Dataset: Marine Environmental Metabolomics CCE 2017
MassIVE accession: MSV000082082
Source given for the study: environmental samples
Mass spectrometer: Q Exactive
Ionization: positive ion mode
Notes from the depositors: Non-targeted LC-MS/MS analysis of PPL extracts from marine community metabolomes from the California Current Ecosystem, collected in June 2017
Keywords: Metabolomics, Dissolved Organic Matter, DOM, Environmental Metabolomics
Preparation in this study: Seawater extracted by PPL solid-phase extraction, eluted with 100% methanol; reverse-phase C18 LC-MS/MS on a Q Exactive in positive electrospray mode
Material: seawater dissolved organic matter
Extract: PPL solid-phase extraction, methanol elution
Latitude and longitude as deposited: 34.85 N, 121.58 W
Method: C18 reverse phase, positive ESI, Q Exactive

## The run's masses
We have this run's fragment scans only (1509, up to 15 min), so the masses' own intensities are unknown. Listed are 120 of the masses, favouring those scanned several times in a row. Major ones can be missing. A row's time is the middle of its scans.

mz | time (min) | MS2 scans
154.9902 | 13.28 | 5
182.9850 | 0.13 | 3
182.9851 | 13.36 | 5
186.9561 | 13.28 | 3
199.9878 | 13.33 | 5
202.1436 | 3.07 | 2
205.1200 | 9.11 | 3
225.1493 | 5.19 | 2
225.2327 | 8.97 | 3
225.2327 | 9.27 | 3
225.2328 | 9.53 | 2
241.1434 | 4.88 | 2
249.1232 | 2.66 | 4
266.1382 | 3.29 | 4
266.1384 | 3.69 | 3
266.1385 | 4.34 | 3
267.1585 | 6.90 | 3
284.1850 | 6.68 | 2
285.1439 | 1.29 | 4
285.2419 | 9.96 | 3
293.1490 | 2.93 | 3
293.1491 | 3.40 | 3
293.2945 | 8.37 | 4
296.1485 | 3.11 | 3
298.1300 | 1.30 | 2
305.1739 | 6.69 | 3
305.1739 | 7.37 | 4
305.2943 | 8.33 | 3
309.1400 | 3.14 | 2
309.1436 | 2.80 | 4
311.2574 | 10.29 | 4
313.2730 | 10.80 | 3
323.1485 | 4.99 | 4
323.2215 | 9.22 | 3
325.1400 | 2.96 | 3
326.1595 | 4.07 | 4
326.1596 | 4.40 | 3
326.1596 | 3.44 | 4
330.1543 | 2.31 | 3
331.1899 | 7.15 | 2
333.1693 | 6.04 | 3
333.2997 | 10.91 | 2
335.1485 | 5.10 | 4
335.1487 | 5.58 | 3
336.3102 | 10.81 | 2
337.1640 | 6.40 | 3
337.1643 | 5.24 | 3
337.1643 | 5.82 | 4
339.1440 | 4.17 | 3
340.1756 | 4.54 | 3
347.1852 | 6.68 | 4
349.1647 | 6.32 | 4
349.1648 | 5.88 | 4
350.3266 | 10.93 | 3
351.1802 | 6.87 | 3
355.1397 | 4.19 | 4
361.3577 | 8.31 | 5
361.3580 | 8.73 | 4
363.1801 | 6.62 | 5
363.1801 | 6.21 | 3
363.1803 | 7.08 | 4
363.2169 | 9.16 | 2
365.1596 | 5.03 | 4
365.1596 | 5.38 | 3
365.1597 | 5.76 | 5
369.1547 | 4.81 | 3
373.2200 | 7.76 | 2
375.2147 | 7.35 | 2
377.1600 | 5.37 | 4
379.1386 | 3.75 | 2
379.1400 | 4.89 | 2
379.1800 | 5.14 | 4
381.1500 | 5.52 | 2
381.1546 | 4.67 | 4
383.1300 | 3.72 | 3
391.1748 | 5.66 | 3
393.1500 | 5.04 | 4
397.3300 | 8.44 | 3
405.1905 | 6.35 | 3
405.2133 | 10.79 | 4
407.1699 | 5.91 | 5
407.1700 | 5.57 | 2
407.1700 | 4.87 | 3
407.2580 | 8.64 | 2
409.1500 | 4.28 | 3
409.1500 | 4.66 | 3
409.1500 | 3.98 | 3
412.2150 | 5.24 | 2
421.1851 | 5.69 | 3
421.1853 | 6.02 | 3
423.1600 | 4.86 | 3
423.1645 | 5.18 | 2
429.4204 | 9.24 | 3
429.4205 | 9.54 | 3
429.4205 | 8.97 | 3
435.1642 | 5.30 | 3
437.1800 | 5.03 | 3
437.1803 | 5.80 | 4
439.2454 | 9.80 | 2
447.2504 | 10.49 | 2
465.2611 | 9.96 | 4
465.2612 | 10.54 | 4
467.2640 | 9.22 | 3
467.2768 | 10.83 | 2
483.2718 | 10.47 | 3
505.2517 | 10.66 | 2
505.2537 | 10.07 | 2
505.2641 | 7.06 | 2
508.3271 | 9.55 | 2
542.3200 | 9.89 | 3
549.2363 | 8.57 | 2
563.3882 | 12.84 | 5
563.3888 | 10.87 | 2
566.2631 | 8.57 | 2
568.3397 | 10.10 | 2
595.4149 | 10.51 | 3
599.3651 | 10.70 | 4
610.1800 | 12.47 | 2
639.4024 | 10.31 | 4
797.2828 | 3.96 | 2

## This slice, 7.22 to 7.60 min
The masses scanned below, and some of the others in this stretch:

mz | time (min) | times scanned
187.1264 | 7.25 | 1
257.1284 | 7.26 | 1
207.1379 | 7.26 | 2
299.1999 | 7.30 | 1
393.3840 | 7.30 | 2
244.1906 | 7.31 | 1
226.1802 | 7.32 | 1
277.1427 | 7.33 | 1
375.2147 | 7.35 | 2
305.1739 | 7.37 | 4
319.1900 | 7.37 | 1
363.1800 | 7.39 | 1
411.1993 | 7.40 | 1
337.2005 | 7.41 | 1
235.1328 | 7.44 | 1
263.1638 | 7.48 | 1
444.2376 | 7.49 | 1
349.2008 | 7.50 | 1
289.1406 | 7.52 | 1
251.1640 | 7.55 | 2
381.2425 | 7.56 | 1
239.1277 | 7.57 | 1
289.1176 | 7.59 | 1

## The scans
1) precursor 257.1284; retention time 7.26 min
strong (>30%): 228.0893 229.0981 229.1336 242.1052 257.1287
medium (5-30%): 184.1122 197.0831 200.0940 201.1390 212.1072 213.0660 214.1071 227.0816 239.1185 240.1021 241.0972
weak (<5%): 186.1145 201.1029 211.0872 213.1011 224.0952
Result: The ion is C15H17N2O2+.
Fragment ions: 257.1287 = precursor; 242.1052 = C14H14N2O2+•; 241.0972 = C14H13N2O2+ (CH4 lost); 240.1021 = C15H14NO2+ (NH3 lost); 239.1185 = C15H15N2O+ (H2O lost); 229.1336 = C14H17N2O+ (CO lost); 229.0981 = C13H13N2O2+ (C2H4 lost); 228.0893 = C13H12N2O2+•; 227.0816 = C13H11N2O2+ (C2H6 lost); 213.0660 = C12H9N2O2+ (C3H8 lost); 212.1072 = C14H14NO+ (CH3NO lost); 211.0872 = C13H11N2O+ (C2H6O lost); 201.1390 = C13H17N2+ (C2O2 lost); 201.1029 = C12H13N2O+ (C3H4O lost); 200.0940 = C12H12N2O+•; 197.0831 = C13H11NO+•; 184.1122 = C13H14N+ (C2H3NO2 lost)

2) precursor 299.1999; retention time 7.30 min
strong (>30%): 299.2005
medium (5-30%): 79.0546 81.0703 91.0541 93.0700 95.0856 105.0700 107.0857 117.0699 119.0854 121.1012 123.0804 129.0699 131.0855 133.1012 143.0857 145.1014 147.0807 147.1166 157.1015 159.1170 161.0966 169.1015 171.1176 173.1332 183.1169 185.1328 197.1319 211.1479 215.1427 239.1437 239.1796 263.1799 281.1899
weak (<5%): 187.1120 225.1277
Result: The ion is C20H27O2+.
Fragment ions: 299.2005 = precursor; 281.1899 = C20H25O+ (H2O lost); 263.1799 = C20H23+ (2 H2O lost); 239.1796 = C18H23+ (C2H4O2 lost); 239.1437 = C17H19O+ (C3H8O lost); 225.1277 = C16H17O+ (C4H10O lost); 215.1427 = C15H19O+ (C5H8O lost); 211.1479 = C16H19+ (C4H8O2 lost); 197.1319 = C15H17+; 187.1120 = C13H15O+; 185.1328 = C14H17+; 183.1169 = C14H15+; 173.1332 = C13H17+; 171.1176 = C13H15+; 169.1015 = C13H13+; 161.0966 = C11H13O+; 159.1170 = C12H15+; 157.1015 = C12H13+; 147.1166 = C11H15+; 147.0807 = C10H11O+; 143.0857 = C11H11+; 131.0855 = C10H11+; 129.0699 = C10H9+; 123.0804 = C8H11O+; 119.0854 = C9H11+; 117.0699 = C9H9+; 107.0857 = C8H11+; 105.0700 = C8H9+; 95.0856 = C7H11+; 93.0700 = C7H9+; 91.0541 = C7H7+; 81.0703 = C6H9+; 79.0546 = C6H7+

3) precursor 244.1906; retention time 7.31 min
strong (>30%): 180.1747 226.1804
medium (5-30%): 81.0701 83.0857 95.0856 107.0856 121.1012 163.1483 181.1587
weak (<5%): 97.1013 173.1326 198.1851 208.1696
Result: C13H26NO3+; most likely C13H25NO3 as [M+H]+. No structure assigned.
Structure candidates for C13H25NO3 [M+H]+, most likely first: 13-amino-13-oxotridecanoic acid, NC(=O)CCCCCCCCCCCC(=O)O (in silico) (21%); something else (79%)
Fragment ions: 226.1804 = C13H24NO2+ (H2O lost); 208.1696 = C13H22NO+ (2 H2O lost); 198.1851 = C12H24NO+ (CH2O2 lost); 181.1587 = C12H21O+ (CH5NO2 lost); 180.1747 = C12H22N+ (CH2O2 + H2O lost); 173.1326 = C13H17+; 163.1483 = C12H19+; 107.0856 = C8H11+; 97.1013 = C7H13+; 95.0856 = C7H11+; 83.0857 = C6H11+; 81.0701 = C6H9+

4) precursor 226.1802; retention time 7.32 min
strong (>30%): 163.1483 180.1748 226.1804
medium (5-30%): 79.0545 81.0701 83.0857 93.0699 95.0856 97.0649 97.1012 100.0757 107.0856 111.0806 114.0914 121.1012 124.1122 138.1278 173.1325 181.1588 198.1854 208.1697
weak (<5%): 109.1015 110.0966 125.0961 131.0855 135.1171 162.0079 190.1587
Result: Elutes with scan 3, and the two masses fit one molecule, C13H25NO3, as [M+H]+ there and [M+H-H2O]+ here. So this ion is probably C13H24NO2+.
Fragment ions: 226.1804 = precursor; 208.1697 = C13H22NO+ (H2O lost); 190.1587 = C13H20N+ (2 H2O lost); 181.1588 = C12H21O+ (CH3NO lost); 180.1748 = C12H22N+ (CH2O2 lost); 173.1325 = C13H17+ (2 H2O + NH3 lost); 163.1483 = C12H19+ (CH5NO2 lost); 138.1278 = C9H16N+ (C4H8O2 lost); 135.1171 = C10H15+ (C3H9NO2 lost); 131.0855 = C10H11+; 125.0961 = C8H13O+; 124.1122 = C8H14N+; 114.0914 = C6H12NO+; 111.0806 = C7H11O+; 110.0966 = C7H12N+; 109.1015 = C8H13+; 107.0856 = C8H11+; 100.0757 = C5H10NO+; 97.1012 = C7H13+; 97.0649 = C6H9O+; 95.0856 = C7H11+; 93.0699 = C7H9+; 83.0857 = C6H11+; 81.0701 = C6H9+; 79.0545 = C6H7+

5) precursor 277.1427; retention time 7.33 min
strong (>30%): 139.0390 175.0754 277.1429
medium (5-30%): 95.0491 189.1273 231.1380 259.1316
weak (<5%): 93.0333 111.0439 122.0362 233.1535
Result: The ion is C16H21O4+.
Fragment ions: 277.1429 = precursor; 233.1535 = C15H21O2+ (CO2 lost); 231.1380 = C15H19O2+ (CH2O2 lost); 189.1273 = C13H17O+ (C3H4O3 lost); 175.0754 = C11H11O2+; 139.0390 = C7H7O3+; 111.0439 = C6H7O2+; 95.0491 = C6H7O+; 93.0333 = C6H5O+

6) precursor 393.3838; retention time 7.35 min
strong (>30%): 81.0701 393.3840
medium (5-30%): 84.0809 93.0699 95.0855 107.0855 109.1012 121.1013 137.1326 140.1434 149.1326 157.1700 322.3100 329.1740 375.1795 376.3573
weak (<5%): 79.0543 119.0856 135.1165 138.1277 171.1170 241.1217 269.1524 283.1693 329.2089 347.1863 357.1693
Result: C25H49N2O+; most likely C25H48N2O as [M+H]+. No structure assigned.
Fragment ions: 393.3840 = precursor; 376.3573 = C25H46NO+ (NH3 lost); 322.3100 = C21H40NO+ (C4H9N lost); 171.1170 = C13H15+; 157.1700 = C9H21N2+; 149.1326 = C11H17+; 140.1434 = C9H18N+; 138.1277 = C9H16N+; 137.1326 = C10H17+; 135.1165 = C10H15+; 119.0856 = C9H11+; 109.1012 = C8H13+; 107.0855 = C8H11+; 95.0855 = C7H11+; 93.0699 = C7H9+; 84.0809 = C5H10N+; 81.0701 = C6H9+; 79.0543 = C6H7+

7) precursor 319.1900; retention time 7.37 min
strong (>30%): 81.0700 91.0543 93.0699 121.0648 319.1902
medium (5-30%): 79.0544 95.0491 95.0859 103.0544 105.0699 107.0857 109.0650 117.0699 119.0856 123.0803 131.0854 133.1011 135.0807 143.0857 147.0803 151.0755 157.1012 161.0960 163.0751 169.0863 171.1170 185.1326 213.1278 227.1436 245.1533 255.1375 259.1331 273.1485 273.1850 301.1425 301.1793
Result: The ion is C19H27O4+.
Fragment ions: 319.1902 = precursor; 301.1793 = C19H25O3+ (H2O lost); 273.1850 = C18H25O2+ (CH2O2 lost); 273.1485 = C17H21O3+ (C2H6O lost); 259.1331 = C16H19O3+ (C3H8O lost); 255.1375 = C17H19O2+; 245.1533 = C16H21O2+ (C3H6O2 lost); 227.1436 = C16H19O+ (C3H8O3 lost); 213.1278 = C15H17O+; 185.1326 = C14H17+; 171.1170 = C13H15+; 169.0863 = C9H13O3+; 163.0751 = C10H11O2+; 161.0960 = C11H13O+; 157.1012 = C12H13+; 151.0755 = C9H11O2+; 147.0803 = C10H11O+; 143.0857 = C11H11+; 135.0807 = C9H11O+; 131.0854 = C10H11+; 123.0803 = C8H11O+; 121.0648 = C8H9O+; 119.0856 = C9H11+; 117.0699 = C9H9+; 109.0650 = C7H9O+; 107.0857 = C8H11+; 105.0699 = C8H9+; 103.0544 = C8H7+; 95.0859 = C7H11+; 95.0491 = C6H7O+; 93.0699 = C7H9+; 91.0543 = C7H7+; 81.0700 = C6H9+; 79.0544 = C6H7+

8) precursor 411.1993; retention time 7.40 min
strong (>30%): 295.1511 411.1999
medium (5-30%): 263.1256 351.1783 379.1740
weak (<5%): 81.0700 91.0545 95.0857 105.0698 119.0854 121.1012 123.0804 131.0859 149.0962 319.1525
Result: Best ion formula, uncertain: C19H32NaO8+. The call may need more than this one scan.
Fragment ions: 411.1999 = precursor; 379.1740 = C18H28NaO7+ (CH4O lost); 351.1783 = C17H28NaO6+ (C2H4O2 lost); 319.1525 = C16H24NaO5+ (C3H8O3 lost); 295.1511 = C14H24NaO5+; 263.1256 = C13H20NaO4+; 149.0962 = C10H13O+; 131.0859 = C10H11+; 123.0804 = C8H11O+; 119.0854 = C9H11+; 105.0698 = C8H9+; 95.0857 = C7H11+; 91.0545 = C7H7+; 81.0700 = C6H9+

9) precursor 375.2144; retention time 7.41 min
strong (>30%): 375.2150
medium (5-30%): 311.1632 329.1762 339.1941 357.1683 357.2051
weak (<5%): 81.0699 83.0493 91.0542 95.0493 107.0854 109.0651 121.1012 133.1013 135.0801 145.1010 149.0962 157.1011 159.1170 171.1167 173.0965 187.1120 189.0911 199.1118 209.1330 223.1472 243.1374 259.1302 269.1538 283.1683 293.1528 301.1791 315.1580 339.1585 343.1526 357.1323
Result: Best ion formula, uncertain: C20H32NaO5+. A better scan would help confirm this.

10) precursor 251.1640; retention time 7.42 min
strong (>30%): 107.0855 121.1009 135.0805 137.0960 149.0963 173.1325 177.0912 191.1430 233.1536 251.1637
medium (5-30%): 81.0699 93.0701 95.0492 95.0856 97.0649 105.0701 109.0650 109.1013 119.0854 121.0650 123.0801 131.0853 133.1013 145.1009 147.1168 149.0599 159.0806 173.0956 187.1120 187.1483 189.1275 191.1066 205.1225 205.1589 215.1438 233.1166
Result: C15H23O3+; most likely C15H22O3 as [M+H]+. No structure assigned.
Fragment ions: 251.1637 = precursor; 233.1536 = C15H21O2+ (H2O lost); 215.1438 = C15H19O+ (2 H2O lost); 205.1589 = C14H21O+ (CH2O2 lost); 205.1225 = C13H17O2+ (C2H6O lost); 191.1430 = C13H19O+ (C2H4O2 lost); 191.1066 = C12H15O2+ (C3H8O lost); 189.1275 = C13H17O+ (C2H6O2 lost); 187.1483 = C14H19+ (CH2O2 + H2O lost); 187.1120 = C13H15O+; 177.0912 = C11H13O2+ (C4H10O lost); 173.1325 = C13H17+ (C2H6O3 lost); 173.0956 = C12H13O+; 149.0963 = C10H13O+; 149.0599 = C9H9O2+; 147.1168 = C11H15+; 137.0960 = C9H13O+; 135.0805 = C9H11O+; 131.0853 = C10H11+; 123.0801 = C8H11O+; 121.0650 = C8H9O+; 119.0854 = C9H11+; 109.1013 = C8H13+; 109.0650 = C7H9O+; 107.0855 = C8H11+; 105.0701 = C8H9+; 97.0649 = C6H9O+; 95.0856 = C7H11+; 95.0492 = C6H7O+; 93.0701 = C7H9+; 81.0699 = C6H9+

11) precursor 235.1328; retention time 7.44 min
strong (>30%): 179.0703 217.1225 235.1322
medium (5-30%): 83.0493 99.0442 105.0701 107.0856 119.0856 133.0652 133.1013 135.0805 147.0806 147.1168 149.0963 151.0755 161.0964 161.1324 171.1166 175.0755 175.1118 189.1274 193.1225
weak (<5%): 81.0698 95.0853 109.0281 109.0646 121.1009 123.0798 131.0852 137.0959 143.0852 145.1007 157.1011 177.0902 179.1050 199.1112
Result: The ion is C14H19O3+.
Fragment ions: 235.1322 = precursor; 217.1225 = C14H17O2+ (H2O lost); 199.1112 = C14H15O+ (2 H2O lost); 193.1225 = C12H17O2+ (C2H2O lost); 189.1274 = C13H17O+ (CH2O2 lost); 179.0703 = C10H11O3+ (C4H8 lost); 177.0902 = C11H13O2+ (C3H6O lost); 175.1118 = C12H15O+ (C2H4O2 lost); 175.0755 = C11H11O2+ (C3H8O lost); 171.1166 = C13H15+ (CH2O2 + H2O lost); 161.1324 = C12H17+ (C2H2O3 lost); 161.0964 = C11H13O+ (C3H6O2 lost); 157.1011 = C12H13+ (C2H6O3 lost); 151.0755 = C9H11O2+ (C5H8O lost); 149.0963 = C10H13O+ (C4H6O2 lost); 147.1168 = C11H15+ (C3H4O3 lost); 147.0806 = C10H11O+ (C4H8O2 lost); 143.0852 = C11H11+ (C3H8O3 lost); 137.0959 = C9H13O+ (C5H6O2 lost); 135.0805 = C9H11O+; 133.0652 = C9H9O+; 131.0852 = C10H11+; 123.0798 = C8H11O+; 119.0856 = C9H11+; 109.0646 = C7H9O+; 109.0281 = C6H5O2+; 107.0856 = C8H11+; 105.0701 = C8H9+; 99.0442 = C5H7O2+; 95.0853 = C7H11+; 83.0493 = C5H7O+; 81.0698 = C6H9+

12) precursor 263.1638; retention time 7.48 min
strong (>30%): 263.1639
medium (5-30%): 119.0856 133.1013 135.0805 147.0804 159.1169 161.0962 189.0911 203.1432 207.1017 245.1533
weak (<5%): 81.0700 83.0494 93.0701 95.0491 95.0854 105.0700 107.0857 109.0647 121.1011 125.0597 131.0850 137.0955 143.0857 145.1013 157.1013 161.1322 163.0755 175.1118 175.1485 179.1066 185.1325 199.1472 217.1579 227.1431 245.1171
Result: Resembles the [M+H-H2O]+ spectrum of artemisinin (CC1CCC2C(C)C(=O)OC3OC4(C)CCC1C32OO4, m/z 265.1434); the precursor differs by +CH2 -O. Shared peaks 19, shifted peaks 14. Ion formula C16H23O3+. The scaffold is a hypothesis.
Fragment ions: 263.1639 = precursor; 245.1533 = C16H21O2+ (H2O lost); 227.1431 = C16H19O+ (2 H2O lost); 217.1579 = C15H21O+ (CH2O2 lost); 207.1017 = C12H15O3+ (C4H8 lost); 203.1432 = C14H19O+ (C2H4O2 lost); 189.0911 = C12H13O2+ (C4H10O lost); 185.1325 = C14H17+ (C2H6O3 lost); 179.1066 = C11H15O2+ (C5H8O lost); 175.1485 = C13H19+ (C3H4O3 lost); 175.1118 = C12H15O+ (C4H8O2 lost); 161.1322 = C12H17+; 161.0962 = C11H13O+; 159.1169 = C12H15+; 157.1013 = C12H13+; 147.0804 = C10H11O+; 143.0857 = C11H11+; 135.0805 = C9H11O+; 131.0850 = C10H11+; 119.0856 = C9H11+; 109.0647 = C7H9O+; 107.0857 = C8H11+; 105.0700 = C8H9+; 95.0854 = C7H11+; 95.0491 = C6H7O+; 93.0701 = C7H9+; 81.0700 = C6H9+

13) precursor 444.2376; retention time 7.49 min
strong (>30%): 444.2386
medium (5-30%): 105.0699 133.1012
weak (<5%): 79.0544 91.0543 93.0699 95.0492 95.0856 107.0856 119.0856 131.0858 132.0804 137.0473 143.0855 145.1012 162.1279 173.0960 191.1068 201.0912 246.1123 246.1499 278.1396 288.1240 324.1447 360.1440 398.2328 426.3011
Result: The ion is C25H34NO6+.
Fragment ions: 444.2386 = precursor; 398.2328 = C24H32NO4+ (CH2O2 lost); 360.1440 = C19H22NO6+ (C6H12 lost); 324.1447 = C16H22NO6+; 288.1240 = C16H18NO4+; 278.1396 = C15H20NO4+; 246.1499 = C15H20NO2+; 246.1123 = C14H16NO3+; 201.0912 = C13H13O2+; 191.1068 = C12H15O2+; 173.0960 = C12H13O+; 162.1279 = C11H16N+; 143.0855 = C11H11+; 137.0473 = C7H7NO2+•; 132.0804 = C9H10N+; 131.0858 = C10H11+; 119.0856 = C9H11+; 107.0856 = C8H11+; 105.0699 = C8H9+; 95.0856 = C7H11+; 95.0492 = C6H7O+; 93.0699 = C7H9+; 91.0543 = C7H7+; 79.0544 = C6H7+

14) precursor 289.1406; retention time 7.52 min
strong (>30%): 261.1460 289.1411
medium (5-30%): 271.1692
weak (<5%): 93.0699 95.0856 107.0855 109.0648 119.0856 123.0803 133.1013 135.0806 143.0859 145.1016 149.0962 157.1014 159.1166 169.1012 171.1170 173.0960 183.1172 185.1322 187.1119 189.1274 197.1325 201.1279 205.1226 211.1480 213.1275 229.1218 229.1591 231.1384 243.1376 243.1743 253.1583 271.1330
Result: C15H22NaO4+; most likely C15H22O4 as [M+Na]+. No structure assigned. This ion alone may not settle the call.
Fragment ions: 289.1411 = precursor; 261.1460 = C14H22NaO3+ (CO lost); 231.1384 = C15H19O2+; 229.1218 = C15H17O2+; 213.1275 = C15H17O+; 205.1226 = C13H17O2+ (C2H5NaO2 lost); 201.1279 = C14H17O+; 197.1325 = C15H17+; 189.1274 = C13H17O+; 187.1119 = C13H15O+; 185.1322 = C14H17+; 183.1172 = C14H15+; 173.0960 = C12H13O+; 171.1170 = C13H15+; 169.1012 = C13H13+; 159.1166 = C12H15+; 157.1014 = C12H13+; 149.0962 = C10H13O+; 143.0859 = C11H11+; 135.0806 = C9H11O+; 123.0803 = C8H11O+; 119.0856 = C9H11+; 109.0648 = C7H9O+; 107.0855 = C8H11+; 95.0856 = C7H11+; 93.0699 = C7H9+

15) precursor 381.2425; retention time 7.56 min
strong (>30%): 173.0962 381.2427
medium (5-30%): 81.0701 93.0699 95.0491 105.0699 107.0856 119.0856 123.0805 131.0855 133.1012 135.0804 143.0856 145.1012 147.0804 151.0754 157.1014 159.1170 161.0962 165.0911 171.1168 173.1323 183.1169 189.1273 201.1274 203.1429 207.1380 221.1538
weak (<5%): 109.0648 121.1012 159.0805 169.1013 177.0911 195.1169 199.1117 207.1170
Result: The ion is C25H33O3+.
Fragment ions: 381.2427 = precursor; 221.1538 = C14H21O2+; 207.1380 = C13H19O2+; 207.1170 = C16H15+; 203.1429 = C14H19O+; 201.1274 = C14H17O+; 199.1117 = C14H15O+; 195.1169 = C15H15+; 189.1273 = C13H17O+; 183.1169 = C14H15+; 177.0911 = C11H13O2+; 173.1323 = C13H17+; 173.0962 = C12H13O+; 171.1168 = C13H15+; 169.1013 = C13H13+; 165.0911 = C10H13O2+; 161.0962 = C11H13O+; 159.1170 = C12H15+; 159.0805 = C11H11O+; 157.1014 = C12H13+; 151.0754 = C9H11O2+; 147.0804 = C10H11O+; 143.0856 = C11H11+; 135.0804 = C9H11O+; 131.0855 = C10H11+; 123.0805 = C8H11O+; 119.0856 = C9H11+; 109.0648 = C7H9O+; 107.0856 = C8H11+; 105.0699 = C8H9+; 95.0491 = C6H7O+; 93.0699 = C7H9+; 81.0701 = C6H9+

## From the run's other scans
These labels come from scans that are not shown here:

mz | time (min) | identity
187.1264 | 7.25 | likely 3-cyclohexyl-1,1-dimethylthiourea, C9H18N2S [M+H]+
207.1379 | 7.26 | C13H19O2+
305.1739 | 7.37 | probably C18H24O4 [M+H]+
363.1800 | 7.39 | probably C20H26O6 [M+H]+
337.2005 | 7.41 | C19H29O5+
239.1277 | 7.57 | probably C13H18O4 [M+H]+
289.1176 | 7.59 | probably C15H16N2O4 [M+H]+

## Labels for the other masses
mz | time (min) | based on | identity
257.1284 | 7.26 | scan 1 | C15H17N2O2+
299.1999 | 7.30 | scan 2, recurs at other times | C20H27O2+ (perhaps background, or a peak's tail)
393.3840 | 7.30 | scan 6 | probably C25H48N2O [M+H]+
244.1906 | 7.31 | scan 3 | probably C13H25NO3 [M+H]+
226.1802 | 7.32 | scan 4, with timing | probably [M+H-H2O]+ of the molecule that gives 244.1906 (C13H25NO3)
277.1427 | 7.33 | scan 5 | C16H21O4+
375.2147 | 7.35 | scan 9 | tentatively C20H32NaO5+
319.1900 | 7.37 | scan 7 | C19H27O4+
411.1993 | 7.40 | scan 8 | tentatively C19H32NaO8+
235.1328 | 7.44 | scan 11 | C14H19O3+
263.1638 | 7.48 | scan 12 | C16H23O3+
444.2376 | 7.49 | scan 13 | C25H34NO6+
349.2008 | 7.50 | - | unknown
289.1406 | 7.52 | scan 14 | probably C15H22O4 [M+Na]+
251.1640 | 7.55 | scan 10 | probably C15H22O3 [M+H]+
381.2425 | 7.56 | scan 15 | C25H33O3+

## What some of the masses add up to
- At 7.31 min, 2 masses probably come from one molecule, C13H25NO3: 244.1906 [M+H]+ and 226.1802 [M+H-H2O]+.